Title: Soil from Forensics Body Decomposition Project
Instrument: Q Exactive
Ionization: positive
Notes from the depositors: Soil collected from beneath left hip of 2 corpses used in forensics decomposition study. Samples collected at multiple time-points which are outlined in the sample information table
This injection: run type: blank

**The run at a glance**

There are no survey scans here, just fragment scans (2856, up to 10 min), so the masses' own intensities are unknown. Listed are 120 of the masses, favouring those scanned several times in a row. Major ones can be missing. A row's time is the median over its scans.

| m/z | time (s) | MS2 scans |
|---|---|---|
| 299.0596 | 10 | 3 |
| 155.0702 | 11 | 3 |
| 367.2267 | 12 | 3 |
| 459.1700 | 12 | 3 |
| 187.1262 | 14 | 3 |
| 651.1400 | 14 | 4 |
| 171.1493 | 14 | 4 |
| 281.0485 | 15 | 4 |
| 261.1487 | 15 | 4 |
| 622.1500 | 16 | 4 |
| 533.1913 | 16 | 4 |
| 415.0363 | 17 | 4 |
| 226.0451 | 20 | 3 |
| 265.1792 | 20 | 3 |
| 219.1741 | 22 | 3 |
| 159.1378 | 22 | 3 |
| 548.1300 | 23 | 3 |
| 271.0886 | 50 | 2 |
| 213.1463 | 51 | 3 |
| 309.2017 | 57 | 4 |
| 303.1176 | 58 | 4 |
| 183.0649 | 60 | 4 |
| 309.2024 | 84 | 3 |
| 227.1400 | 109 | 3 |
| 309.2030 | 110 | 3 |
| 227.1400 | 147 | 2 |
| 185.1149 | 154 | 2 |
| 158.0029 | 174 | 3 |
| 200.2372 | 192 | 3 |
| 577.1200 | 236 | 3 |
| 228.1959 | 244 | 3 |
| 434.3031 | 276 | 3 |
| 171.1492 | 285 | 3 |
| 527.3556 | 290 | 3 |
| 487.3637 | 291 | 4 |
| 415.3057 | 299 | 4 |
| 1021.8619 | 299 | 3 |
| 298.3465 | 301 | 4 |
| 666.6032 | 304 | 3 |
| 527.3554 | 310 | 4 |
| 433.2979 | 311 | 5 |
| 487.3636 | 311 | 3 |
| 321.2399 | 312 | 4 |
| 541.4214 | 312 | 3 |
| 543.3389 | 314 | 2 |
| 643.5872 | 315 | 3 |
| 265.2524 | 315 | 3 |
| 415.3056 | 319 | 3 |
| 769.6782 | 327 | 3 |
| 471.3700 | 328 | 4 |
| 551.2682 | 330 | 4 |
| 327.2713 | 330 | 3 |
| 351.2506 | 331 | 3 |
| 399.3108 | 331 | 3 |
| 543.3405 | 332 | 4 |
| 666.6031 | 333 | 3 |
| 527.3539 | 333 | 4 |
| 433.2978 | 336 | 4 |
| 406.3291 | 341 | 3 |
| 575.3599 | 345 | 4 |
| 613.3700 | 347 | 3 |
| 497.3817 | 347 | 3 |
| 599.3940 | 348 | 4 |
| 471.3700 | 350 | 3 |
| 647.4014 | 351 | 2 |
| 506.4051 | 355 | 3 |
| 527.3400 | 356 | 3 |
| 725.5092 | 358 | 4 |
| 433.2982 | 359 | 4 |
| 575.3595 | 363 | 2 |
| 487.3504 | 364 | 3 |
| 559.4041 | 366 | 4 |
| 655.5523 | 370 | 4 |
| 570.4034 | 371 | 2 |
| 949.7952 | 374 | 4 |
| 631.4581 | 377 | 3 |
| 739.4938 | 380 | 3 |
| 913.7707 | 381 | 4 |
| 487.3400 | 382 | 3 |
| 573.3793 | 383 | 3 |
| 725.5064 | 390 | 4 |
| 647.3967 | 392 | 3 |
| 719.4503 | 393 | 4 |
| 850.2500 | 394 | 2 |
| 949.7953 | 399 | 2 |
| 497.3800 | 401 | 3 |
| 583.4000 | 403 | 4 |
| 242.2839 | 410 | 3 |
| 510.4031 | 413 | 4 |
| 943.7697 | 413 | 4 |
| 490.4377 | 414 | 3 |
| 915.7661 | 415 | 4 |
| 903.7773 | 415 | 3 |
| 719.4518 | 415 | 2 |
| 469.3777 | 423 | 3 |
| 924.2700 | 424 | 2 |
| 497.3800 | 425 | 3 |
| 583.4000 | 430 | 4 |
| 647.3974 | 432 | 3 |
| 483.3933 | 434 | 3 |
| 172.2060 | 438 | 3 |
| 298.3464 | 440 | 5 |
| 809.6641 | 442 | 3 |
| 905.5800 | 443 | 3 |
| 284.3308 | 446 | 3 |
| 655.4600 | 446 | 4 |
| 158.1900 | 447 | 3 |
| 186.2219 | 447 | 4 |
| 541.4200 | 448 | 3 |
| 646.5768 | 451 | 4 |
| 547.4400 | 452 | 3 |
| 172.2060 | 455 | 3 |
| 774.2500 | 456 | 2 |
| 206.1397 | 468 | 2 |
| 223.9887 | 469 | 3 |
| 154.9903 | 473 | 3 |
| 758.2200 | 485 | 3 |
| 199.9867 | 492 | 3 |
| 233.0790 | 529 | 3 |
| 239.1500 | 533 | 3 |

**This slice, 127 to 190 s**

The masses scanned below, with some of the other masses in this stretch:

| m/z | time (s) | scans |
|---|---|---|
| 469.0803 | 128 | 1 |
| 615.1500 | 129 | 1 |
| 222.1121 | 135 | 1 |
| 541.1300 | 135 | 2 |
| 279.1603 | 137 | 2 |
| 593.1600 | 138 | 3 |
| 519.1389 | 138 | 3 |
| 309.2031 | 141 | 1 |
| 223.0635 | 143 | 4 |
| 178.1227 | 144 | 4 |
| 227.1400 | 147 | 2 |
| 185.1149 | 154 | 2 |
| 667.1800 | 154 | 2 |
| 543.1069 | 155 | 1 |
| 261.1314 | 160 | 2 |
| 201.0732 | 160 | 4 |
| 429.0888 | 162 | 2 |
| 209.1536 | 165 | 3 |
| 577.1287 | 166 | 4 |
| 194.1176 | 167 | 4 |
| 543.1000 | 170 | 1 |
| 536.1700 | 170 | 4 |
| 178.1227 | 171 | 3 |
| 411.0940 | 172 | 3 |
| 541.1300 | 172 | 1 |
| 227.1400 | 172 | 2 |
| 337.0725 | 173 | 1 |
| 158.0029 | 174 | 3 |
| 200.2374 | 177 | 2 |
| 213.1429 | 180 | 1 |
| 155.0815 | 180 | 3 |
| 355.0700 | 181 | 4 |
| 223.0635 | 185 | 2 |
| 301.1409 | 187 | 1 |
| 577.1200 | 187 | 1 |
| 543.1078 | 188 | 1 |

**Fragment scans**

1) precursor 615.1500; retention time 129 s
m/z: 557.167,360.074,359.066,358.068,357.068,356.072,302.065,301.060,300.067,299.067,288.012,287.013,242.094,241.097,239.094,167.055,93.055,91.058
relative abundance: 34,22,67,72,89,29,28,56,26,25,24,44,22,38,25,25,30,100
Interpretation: By mass alone: 93.055 C3H9O3+. No confident formula. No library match.

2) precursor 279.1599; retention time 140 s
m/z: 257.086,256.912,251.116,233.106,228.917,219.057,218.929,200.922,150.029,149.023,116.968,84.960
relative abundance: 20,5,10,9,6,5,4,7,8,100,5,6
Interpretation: Likely formula C16H22O4 ([M+H]+, ion C16H23O4+). Estimated probability 0.97. Class: Benzene and substituted derivatives.
Assigned peaks:
- 149.023: C8H5O3+

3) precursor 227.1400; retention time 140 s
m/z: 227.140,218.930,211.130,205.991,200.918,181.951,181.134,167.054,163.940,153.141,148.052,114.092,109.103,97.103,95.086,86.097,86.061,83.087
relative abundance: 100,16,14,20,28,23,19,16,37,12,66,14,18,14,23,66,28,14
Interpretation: Ion formula probably C11H19N2O3+.

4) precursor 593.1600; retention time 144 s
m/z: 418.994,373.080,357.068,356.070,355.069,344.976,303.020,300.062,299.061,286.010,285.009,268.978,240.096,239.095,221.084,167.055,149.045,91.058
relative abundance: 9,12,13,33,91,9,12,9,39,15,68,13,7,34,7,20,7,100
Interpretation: Likely siloxane background ion. Estimated probability 0.95.

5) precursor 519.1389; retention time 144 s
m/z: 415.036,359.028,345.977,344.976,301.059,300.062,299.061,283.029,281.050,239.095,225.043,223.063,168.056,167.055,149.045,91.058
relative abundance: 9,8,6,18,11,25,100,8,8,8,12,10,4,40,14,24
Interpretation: Likely siloxane background ion. Estimated probability 0.95.

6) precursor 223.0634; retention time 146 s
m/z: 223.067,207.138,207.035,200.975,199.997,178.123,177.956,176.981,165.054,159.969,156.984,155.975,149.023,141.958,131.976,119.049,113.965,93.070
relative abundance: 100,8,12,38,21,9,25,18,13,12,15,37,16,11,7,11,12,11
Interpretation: By mass alone: 93.070 C7H9+. No confident formula. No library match.

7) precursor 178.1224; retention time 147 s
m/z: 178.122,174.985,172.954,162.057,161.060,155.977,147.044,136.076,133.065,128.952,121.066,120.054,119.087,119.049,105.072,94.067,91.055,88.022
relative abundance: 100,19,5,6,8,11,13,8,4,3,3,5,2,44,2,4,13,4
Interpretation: Ion formula C11H16NO+; adduct and structure open.

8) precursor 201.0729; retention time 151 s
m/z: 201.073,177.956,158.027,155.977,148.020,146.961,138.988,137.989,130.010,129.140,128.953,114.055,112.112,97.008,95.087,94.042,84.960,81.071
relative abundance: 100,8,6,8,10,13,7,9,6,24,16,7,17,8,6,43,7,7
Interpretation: No confident formula. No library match.

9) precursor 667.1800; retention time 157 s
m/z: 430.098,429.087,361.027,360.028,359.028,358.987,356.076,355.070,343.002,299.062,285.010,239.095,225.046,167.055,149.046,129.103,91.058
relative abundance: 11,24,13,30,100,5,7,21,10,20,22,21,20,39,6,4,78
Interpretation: Likely siloxane background ion. Estimated probability 0.95.

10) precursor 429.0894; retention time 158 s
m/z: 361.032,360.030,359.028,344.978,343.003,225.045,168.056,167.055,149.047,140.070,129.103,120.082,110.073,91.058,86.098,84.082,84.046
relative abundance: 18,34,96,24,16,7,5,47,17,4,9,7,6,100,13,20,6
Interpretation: Likely siloxane background ion. Estimated probability 0.95.

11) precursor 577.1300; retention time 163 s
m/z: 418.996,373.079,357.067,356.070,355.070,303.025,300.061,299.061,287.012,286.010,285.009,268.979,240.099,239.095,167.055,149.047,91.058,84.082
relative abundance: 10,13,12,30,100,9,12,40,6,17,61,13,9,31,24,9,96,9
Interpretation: Likely siloxane background ion. Estimated probability 0.95.

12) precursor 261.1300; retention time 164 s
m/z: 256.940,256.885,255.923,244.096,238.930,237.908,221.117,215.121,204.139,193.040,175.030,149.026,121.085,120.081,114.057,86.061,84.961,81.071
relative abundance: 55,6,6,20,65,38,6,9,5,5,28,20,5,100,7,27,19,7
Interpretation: By mass alone: 81.071 C6H9+. No confident formula. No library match.

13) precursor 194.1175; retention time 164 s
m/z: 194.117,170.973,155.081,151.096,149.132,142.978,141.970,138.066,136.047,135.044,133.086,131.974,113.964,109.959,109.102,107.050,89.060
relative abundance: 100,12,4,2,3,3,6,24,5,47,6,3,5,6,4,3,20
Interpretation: Ion formula C11H16NO2+; adduct and structure open. Estimated probability 0.99.
Assigned peaks:
- 107.050: C7H7O+ loss of C4H9NO
- 109.102: C8H13+ loss of C3H3NO2
- 135.044: C8H7O2+ loss of C3H9N
- 194.117: C11H16NO2+ precursor

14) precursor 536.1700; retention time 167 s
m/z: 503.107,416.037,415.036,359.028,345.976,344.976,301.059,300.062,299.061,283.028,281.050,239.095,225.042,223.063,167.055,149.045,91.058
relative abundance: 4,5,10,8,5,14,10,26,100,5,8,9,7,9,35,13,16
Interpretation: Likely siloxane background ion. Estimated probability 0.95.

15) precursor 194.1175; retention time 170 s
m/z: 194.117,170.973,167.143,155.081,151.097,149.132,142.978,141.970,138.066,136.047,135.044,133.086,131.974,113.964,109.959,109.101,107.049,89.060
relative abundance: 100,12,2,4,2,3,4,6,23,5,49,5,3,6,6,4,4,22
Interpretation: Ion formula C11H16NO2+; adduct and structure open. Estimated probability 1.00.
Assigned peaks:
- 107.049: C7H7O+ loss of C4H9NO
- 109.101: C8H13+ loss of C3H3NO2
- 135.044: C8H7O2+ loss of C3H9N
- 194.117: C11H16NO2+ precursor

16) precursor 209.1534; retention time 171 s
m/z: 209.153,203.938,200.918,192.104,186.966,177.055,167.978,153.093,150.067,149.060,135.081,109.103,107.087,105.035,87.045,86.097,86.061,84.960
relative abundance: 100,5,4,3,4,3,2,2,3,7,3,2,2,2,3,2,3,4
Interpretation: By mass alone: 87.045 C4H7O2+, 86.097 C5H12N+. No confident formula. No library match.

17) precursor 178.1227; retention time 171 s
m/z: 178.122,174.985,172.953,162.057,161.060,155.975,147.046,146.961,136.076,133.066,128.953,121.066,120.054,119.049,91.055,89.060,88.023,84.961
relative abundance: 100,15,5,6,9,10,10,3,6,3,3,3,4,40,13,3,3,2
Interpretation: Ion formula C11H16NO+; adduct and structure open. Estimated probability 1.00.
Assigned peaks:
- 91.055: C7H7+ loss of C4H9NO
- 119.049: C8H7O+ loss of C3H9N
- 136.076: C8H10NO+ loss of C3H6
- 178.122: C11H16NO+ precursor
Possible structures for C11H16NO [M]+ (probability):
- trimethyl(phenacyl)azanium, C[N+](C)(C)CC(=O)c1ccccc1: 15%
- [(E)-2-(4-hydroxyphenyl)ethenyl]-trimethylazanium, C[N+](C)(C)C=Cc1ccc(O)cc1: 5%
- trimethyl-(4-methylbenzoyl)azanium, Cc1ccc(C(=O)[N+](C)(C)C)cc1: 3%
- not listed: 77%

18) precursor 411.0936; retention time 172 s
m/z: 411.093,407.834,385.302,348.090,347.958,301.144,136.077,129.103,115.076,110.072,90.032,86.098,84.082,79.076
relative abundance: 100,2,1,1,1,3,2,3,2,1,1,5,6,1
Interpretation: By mass alone: 129.103 C6H13N2O+, 115.076 C6H11O2+. No confident formula. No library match.

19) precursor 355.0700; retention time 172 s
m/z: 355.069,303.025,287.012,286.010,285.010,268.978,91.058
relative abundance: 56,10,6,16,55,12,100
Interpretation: Likely siloxane background ion. Estimated probability 0.95.

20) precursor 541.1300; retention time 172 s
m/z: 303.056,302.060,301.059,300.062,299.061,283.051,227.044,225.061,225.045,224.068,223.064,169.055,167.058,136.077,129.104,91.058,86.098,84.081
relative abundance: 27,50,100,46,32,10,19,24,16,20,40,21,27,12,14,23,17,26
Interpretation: By mass alone: 84.081 C5H10N+. No confident formula. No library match.

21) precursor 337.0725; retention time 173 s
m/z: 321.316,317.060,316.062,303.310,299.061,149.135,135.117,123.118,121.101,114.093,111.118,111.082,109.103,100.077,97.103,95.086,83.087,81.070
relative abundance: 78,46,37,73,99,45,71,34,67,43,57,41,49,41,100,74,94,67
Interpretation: By mass alone: 135.117 C10H15+, 121.101 C9H13+, 95.086 C7H11+, 81.070 C6H9+. No confident formula. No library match.

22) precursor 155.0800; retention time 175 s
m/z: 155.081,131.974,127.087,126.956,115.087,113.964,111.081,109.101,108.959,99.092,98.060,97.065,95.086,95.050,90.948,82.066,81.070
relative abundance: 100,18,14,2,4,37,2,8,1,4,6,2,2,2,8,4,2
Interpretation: By mass alone: 115.087 C5H11N2O+, 99.092 C5H11N2+, 98.060 C5H8NO+, 95.050 C6H7O+. No confident formula. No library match.

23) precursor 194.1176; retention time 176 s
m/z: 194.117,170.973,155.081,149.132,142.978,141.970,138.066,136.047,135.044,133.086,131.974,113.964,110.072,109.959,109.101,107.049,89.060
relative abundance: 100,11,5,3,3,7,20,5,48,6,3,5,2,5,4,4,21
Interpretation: Ion formula C11H16NO2+; adduct and structure open. Estimated probability 0.99.
Assigned peaks:
- 107.049: C7H7O+ loss of C4H9NO
- 109.101: C8H13+ loss of C3H3NO2
- 135.044: C8H7O2+ loss of C3H9N
- 194.117: C11H16NO2+ precursor

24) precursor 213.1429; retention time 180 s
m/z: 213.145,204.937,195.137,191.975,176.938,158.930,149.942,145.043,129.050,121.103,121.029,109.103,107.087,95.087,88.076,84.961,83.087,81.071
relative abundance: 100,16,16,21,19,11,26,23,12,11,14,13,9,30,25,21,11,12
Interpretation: No confident formula. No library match.

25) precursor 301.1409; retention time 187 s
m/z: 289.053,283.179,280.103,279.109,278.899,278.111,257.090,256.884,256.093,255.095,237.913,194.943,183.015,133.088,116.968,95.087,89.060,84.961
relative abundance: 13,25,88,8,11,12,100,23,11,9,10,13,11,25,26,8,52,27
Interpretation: By mass alone: 89.060 C4H9O2+. No confident formula. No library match.

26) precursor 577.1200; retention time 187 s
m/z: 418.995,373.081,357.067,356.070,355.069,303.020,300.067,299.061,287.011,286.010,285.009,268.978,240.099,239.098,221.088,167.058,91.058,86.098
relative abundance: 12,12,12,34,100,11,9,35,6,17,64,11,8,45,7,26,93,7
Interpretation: Likely siloxane background ion. Estimated probability 0.95.

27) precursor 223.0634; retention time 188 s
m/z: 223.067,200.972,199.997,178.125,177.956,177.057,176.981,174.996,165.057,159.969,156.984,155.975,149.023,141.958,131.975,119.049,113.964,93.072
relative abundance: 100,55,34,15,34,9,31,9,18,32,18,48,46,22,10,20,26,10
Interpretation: No confident formula. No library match.

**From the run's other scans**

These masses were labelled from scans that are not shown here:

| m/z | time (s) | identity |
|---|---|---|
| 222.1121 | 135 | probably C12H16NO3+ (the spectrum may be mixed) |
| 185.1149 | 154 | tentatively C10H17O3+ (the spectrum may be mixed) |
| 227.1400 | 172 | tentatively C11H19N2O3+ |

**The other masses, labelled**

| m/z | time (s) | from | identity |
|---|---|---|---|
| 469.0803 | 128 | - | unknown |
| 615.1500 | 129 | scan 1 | unknown |
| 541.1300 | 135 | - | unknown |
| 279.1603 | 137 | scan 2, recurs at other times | probably C16H22O4 [M+H]+ (perhaps background, or a peak's tail) |
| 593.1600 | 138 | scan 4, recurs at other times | probably a siloxane background ion (perhaps background, or a peak's tail) |
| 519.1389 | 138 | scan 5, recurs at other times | probably a siloxane background ion (perhaps background, or a peak's tail) |
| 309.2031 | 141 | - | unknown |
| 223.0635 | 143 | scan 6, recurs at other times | unknown (perhaps background, or a peak's tail) |
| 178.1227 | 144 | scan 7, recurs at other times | probably C11H16NO+ (perhaps background, or a peak's tail) |
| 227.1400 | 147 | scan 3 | tentatively C11H19N2O3+ |
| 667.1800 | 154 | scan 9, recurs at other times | probably a siloxane background ion (perhaps background, or a peak's tail) |
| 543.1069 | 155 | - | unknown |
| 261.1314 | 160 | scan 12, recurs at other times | unknown (perhaps background, or a peak's tail) |
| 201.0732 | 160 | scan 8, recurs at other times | unknown (perhaps background, or a peak's tail) |
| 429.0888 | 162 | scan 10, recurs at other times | probably a siloxane background ion (perhaps background, or a peak's tail) |
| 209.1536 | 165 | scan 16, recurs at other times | unknown (perhaps background, or a peak's tail) |
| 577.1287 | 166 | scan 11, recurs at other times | probably a siloxane background ion (perhaps background, or a peak's tail) |
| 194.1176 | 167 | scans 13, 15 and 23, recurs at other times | C11H16NO2+ (perhaps background, or a peak's tail) |
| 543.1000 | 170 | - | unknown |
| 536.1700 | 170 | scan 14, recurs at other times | probably a siloxane background ion (perhaps background, or a peak's tail) |
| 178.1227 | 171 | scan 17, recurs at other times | C11H16NO+ (perhaps background, or a peak's tail) |
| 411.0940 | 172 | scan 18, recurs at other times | unknown (perhaps background, or a peak's tail) |
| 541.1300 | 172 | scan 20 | unknown |
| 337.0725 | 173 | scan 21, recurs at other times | unknown (perhaps background, or a peak's tail) |
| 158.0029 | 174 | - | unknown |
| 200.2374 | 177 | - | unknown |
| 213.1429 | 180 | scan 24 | unknown |
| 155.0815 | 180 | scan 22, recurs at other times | unknown (perhaps background, or a peak's tail) |
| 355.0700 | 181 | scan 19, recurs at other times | probably a siloxane background ion (perhaps background, or a peak's tail) |
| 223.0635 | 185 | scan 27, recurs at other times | unknown (perhaps background, or a peak's tail) |
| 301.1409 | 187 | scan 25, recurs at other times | unknown (perhaps background, or a peak's tail) |
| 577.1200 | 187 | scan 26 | probably a siloxane background ion |
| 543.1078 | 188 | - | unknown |